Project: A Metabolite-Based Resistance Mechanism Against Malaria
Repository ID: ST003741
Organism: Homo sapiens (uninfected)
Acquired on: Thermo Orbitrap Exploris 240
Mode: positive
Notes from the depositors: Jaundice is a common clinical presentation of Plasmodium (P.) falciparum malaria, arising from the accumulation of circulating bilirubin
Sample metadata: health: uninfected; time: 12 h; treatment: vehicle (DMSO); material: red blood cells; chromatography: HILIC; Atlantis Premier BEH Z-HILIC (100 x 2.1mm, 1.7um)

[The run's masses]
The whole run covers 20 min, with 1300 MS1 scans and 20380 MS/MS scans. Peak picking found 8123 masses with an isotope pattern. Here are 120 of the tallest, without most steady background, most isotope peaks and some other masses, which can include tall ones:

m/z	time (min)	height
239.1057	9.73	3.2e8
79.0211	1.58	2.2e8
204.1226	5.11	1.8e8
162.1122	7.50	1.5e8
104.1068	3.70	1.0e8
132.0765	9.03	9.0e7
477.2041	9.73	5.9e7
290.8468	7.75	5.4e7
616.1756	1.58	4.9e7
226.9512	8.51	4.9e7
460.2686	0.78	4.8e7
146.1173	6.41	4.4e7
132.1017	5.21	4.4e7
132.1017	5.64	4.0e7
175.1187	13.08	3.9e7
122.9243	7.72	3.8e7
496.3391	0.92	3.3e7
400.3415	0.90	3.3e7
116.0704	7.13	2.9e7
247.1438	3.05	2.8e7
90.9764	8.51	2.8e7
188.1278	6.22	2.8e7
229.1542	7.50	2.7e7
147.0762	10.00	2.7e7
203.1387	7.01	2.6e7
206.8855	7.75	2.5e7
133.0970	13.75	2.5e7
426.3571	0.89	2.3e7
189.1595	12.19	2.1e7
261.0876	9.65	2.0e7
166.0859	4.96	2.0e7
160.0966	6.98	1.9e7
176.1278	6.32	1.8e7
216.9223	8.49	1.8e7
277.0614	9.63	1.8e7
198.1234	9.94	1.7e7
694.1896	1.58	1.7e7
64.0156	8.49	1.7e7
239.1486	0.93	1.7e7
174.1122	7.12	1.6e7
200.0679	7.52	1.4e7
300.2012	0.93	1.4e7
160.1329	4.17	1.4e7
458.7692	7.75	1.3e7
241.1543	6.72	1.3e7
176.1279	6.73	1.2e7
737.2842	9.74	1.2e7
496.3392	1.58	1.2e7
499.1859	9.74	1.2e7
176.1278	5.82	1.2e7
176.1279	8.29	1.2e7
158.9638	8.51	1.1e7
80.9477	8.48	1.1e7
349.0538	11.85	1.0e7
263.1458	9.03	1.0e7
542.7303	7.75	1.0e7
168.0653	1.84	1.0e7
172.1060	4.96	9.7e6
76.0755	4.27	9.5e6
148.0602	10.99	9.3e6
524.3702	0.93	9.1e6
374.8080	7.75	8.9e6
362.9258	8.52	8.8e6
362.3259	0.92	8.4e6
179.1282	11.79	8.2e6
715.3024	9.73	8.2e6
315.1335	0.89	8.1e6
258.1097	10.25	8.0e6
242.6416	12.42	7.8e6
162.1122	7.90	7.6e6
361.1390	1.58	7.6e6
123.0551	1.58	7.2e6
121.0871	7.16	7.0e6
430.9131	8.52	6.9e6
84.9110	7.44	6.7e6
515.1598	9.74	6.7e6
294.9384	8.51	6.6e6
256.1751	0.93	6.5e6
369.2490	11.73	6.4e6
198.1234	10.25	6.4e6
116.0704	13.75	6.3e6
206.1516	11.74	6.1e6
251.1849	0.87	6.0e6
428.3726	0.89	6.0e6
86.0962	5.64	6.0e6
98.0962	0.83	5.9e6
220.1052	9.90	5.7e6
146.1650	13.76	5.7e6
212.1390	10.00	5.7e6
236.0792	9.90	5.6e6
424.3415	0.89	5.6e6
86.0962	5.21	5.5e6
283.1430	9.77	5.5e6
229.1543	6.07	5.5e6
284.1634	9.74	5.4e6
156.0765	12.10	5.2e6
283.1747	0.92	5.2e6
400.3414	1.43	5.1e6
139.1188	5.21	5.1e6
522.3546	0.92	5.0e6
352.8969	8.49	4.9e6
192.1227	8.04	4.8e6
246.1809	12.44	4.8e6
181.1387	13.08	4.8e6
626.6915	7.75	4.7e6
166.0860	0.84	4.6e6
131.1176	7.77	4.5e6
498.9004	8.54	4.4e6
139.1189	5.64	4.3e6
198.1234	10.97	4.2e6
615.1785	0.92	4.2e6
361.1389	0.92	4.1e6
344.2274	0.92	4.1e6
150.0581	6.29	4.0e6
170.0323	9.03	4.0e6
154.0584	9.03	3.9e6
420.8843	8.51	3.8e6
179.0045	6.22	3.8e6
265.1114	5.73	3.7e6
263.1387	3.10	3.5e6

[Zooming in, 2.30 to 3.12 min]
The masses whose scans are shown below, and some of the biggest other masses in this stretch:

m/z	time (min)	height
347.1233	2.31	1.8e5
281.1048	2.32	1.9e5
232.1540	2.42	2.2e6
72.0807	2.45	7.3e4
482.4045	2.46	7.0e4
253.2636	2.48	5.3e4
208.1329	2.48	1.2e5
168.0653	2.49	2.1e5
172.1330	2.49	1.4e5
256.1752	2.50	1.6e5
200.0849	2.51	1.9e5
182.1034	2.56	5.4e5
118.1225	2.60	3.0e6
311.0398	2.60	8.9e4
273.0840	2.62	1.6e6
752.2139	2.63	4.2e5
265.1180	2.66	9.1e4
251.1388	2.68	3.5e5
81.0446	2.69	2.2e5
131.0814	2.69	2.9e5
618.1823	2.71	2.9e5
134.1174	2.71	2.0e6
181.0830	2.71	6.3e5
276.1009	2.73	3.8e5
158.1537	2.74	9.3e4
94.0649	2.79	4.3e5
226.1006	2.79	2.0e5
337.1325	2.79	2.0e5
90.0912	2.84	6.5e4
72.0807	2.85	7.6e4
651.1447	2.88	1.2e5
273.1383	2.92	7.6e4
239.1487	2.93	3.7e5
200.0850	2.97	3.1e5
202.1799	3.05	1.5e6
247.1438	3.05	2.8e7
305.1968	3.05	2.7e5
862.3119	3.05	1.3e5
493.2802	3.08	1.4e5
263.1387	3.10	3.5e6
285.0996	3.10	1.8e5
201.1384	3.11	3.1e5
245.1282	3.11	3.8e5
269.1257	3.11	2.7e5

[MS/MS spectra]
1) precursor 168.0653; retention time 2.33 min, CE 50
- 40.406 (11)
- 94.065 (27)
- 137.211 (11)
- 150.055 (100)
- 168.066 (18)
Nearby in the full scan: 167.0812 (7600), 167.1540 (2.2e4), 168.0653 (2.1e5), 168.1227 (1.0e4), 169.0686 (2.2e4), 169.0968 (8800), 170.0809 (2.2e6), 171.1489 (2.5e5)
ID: C8H10NO3+; most likely C8H9NO3 as [M+H]+. No structure assigned. Estimated probability 0.90.
Peaks: 168.066 precursor; 150.055 C8H8NO2+ (loss of H2O); 94.065 C6H8N+ (loss of C2H2O3)
Candidates for C8H9NO3 [M+H]+, with the chance of each: 29% Pyridoxal, Cc1ncc(CO)c(C=O)c1O; 71% something else

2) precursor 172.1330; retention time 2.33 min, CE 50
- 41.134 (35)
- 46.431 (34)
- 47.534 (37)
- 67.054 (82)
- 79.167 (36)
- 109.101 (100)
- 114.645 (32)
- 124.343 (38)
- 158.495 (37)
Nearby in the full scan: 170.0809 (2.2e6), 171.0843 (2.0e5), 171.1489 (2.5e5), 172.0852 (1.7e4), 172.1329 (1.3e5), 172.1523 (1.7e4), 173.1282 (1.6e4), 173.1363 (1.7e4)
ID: Composition C9H18NO2+; not identified further. Some main peaks are unassigned, so the spectrum may be mixed.

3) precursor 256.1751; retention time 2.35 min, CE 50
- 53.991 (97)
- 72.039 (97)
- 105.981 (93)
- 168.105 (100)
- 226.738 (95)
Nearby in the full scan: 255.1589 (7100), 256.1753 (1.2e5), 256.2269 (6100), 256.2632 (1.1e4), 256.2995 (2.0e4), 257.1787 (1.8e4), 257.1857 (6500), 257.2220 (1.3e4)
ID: Composition C10H26NO6+; not identified further. Another ion of the same compound would help confirm this. Some main peaks are unassigned, so the spectrum may be mixed.

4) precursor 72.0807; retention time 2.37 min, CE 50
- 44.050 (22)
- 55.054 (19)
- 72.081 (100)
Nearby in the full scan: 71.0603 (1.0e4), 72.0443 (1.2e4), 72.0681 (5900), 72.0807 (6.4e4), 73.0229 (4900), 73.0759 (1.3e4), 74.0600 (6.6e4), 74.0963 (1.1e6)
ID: Composition C4H10N+; not identified further. Possibly formed in the source. Estimated probability 1.00.
Peaks: 72.081 precursor; 55.054 C4H7+ (loss of NH3); 44.050 C2H6N+ (loss of C2H4)

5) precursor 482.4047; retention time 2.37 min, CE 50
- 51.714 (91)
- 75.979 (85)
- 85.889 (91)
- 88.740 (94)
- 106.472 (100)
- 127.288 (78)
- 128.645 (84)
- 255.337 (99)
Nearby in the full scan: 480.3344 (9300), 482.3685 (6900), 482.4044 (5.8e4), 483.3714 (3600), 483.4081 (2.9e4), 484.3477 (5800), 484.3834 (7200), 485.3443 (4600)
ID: Composition C25H56NO7+; not identified further. A better scan would help confirm this. Some main peaks are unassigned, so the spectrum may be mixed.

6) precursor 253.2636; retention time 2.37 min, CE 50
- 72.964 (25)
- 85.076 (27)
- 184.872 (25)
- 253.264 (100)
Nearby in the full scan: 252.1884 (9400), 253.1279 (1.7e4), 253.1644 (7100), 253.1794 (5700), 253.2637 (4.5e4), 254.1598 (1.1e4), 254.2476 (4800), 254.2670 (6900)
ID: Tentative composition C16H33N2+. A better scan would help confirm this.

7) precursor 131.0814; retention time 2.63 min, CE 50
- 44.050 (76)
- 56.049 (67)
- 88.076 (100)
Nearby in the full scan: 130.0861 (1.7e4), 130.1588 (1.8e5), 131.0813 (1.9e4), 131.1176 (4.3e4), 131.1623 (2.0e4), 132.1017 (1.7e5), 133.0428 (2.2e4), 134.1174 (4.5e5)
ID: C5H11N2O2+; most likely C5H10N2O2 as [M+H]+. No structure assigned. Estimated probability 0.91.
Peaks: 88.076 C4H10NO+ (loss of HNCO); 56.049 C3H6N+ (loss of C2H5NO2); 44.050 C2H6N+ (loss of C3H5NO2)
Candidates for C5H10N2O2 [M+H]+, with the chance of each: 10% morpholine-4-carboxamide, NC(=O)N1CCOCC1; 90% something else

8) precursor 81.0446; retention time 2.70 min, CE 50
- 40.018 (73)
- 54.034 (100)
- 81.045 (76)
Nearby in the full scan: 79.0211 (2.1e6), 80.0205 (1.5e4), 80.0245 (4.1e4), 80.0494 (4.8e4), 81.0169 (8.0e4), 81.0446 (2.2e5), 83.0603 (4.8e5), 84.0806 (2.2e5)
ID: Composition C4H5N2+; not identified further. Estimated probability 0.99.
Peaks: 81.045 precursor; 54.034 C3H4N+ (loss of HCN); 40.018 C2H2N+ (loss of C2H3N)

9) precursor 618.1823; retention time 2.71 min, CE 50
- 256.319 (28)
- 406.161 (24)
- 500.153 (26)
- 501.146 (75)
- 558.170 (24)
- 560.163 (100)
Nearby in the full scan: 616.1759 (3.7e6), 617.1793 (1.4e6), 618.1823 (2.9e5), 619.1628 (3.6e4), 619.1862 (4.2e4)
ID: Formula candidates: C37H27F3N3OS+ 0.23.

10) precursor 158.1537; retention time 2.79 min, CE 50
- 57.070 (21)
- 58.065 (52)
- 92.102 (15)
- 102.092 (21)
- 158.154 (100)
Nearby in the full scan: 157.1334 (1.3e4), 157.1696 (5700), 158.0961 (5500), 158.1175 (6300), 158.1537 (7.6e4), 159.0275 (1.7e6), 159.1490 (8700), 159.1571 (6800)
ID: C9H20NO+; most likely C9H19NO as [M+H]+. No structure assigned. Estimated probability 0.90.
Peaks: 158.154 precursor; 102.092 C5H12NO+ (loss of C4H8); 58.065 C3H8N+ (loss of C6H12O); 57.070 C4H9+ (loss of C5H11NO)
Candidates for C9H19NO [M+H]+, with the chance of each: 15% 2,2,6,6-Tetramethyl-4-piperidinol, CC1(C)CC(O)CC(C)(C)N1; 85% something else

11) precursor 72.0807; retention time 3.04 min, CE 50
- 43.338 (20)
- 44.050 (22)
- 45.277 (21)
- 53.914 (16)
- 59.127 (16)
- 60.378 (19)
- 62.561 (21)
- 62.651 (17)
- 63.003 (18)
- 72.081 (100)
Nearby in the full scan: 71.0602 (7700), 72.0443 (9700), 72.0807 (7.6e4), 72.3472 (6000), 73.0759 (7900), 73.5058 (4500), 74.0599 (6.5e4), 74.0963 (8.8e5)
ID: C4H10N+; most likely C4H9N as [M+H]+. No structure assigned. Some main peaks are unassigned, so the spectrum may be mixed.

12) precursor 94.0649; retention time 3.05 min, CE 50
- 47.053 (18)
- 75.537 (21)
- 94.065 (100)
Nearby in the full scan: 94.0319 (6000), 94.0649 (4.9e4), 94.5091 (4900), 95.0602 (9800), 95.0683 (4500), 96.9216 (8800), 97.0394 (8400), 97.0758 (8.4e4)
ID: Composition C6H8N+; not identified further. Possibly formed in the source.

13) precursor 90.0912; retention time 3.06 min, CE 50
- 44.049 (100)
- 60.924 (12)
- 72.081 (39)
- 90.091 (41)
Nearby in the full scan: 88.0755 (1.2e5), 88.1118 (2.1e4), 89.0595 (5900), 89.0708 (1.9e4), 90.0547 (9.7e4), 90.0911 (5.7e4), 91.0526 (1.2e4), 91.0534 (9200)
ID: C4H12NO+; most likely C4H11NO as [M+H]+. No structure assigned. Estimated probability 0.88. The spectrum may be mixed.
Peaks: 90.091 precursor; 72.081 C4H10N+ (loss of H2O); 44.049 C2H6N+ (loss of C2H6O)
Candidates for C4H11NO [M+H]+, with the chance of each: 41% Dimethylethanolamine, CN(C)CCO; 8% 2-(ethylamino)ethanol, CCNCCO; 3% propan-2-yloxymethanamine, CC(C)OCN; 48% something else

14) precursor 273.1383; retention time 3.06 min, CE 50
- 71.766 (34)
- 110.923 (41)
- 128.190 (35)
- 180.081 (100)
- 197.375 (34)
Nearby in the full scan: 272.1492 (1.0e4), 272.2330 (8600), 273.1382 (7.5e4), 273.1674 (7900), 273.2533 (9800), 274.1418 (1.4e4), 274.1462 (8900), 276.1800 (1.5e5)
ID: Tentative composition C19H17N2+. A better scan would help confirm this. Some main peaks are unassigned, so the spectrum may be mixed.

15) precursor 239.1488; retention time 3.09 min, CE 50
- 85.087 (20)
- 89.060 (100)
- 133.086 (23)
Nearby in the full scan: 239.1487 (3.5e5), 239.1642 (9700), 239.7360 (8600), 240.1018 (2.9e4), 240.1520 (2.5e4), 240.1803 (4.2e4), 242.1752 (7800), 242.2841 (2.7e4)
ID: C10H23O6+; most likely C10H22O6 as [M+H]+. No structure assigned. Estimated probability 0.72.
Peaks: 133.086 C6H13O3+ (loss of C4H10O3); 89.060 C4H9O2+ (loss of C6H14O4)
Candidates for C10H22O6 [M+H]+, with the chance of each: 48% pentaethylene glycol, OCCOCCOCCOCCOCCO; 3% COCC(O)COCCOCCOCCO; 49% something else

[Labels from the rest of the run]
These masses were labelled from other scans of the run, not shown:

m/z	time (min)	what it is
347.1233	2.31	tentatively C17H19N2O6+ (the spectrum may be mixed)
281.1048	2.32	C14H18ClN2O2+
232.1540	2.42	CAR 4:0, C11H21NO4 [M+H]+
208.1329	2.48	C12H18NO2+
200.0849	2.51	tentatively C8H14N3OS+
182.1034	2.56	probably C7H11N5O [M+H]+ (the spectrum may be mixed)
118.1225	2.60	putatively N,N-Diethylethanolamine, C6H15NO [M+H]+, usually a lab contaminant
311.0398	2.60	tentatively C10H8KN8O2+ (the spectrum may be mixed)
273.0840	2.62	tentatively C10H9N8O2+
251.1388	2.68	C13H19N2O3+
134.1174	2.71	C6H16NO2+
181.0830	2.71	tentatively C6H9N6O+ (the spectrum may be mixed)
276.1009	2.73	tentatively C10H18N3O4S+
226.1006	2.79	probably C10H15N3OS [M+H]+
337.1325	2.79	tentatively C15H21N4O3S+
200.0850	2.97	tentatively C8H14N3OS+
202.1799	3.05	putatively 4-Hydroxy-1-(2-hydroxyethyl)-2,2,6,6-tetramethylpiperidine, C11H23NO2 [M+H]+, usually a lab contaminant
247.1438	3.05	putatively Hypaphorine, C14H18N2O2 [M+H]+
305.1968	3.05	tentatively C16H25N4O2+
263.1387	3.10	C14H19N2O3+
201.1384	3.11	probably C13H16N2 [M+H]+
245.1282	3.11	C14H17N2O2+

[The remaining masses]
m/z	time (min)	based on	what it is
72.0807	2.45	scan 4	C4H10N+
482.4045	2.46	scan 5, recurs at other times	probably C25H56NO7+ (the spectrum may be mixed) (perhaps background, or a peak's tail)
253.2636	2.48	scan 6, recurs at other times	tentatively C16H33N2+ (perhaps background, or a peak's tail)
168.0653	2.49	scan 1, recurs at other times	probably C8H9NO3 [M+H]+ (perhaps background, or a peak's tail)
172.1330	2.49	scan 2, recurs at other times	probably C9H18NO2+ (the spectrum may be mixed) (perhaps background, or a peak's tail)
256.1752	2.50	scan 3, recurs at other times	probably C10H26NO6+ (the spectrum may be mixed) (perhaps background, or a peak's tail)
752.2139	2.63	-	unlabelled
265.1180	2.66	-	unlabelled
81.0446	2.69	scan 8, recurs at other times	C4H5N2+ (perhaps background, or a peak's tail)
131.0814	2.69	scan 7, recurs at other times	probably C5H10N2O2 [M+H]+ (perhaps background, or a peak's tail)
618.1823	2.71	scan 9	unlabelled
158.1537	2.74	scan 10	probably C9H19NO [M+H]+
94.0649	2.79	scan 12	probably C6H8N+
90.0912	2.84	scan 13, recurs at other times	probably C4H11NO [M+H]+ (the spectrum may be mixed) (perhaps background, or a peak's tail)
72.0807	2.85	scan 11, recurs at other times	probably C4H9N [M+H]+ (the spectrum may be mixed) (perhaps background, or a peak's tail)
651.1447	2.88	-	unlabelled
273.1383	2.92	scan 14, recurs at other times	tentatively C19H17N2+ (the spectrum may be mixed) (perhaps background, or a peak's tail)
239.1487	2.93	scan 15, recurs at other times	probably C10H22O6 [M+H]+ (perhaps background, or a peak's tail)
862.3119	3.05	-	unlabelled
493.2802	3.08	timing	probably [2M+H]+ of the molecule that gives 247.1438 (putatively Hypaphorine)
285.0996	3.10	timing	probably [M+K]+ of the molecule that gives 247.1438 (putatively Hypaphorine)
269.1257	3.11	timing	probably [M+Na]+ of the molecule that gives 247.1438 (putatively Hypaphorine)

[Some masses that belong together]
- At 3.05 min, 4 masses probably come from one molecule, putatively Hypaphorine (C14H18N2O2): 247.1438 [M+H]+, 269.1257 [M+Na]+, 285.0996 [M+K]+ and 493.2802 [2M+H]+.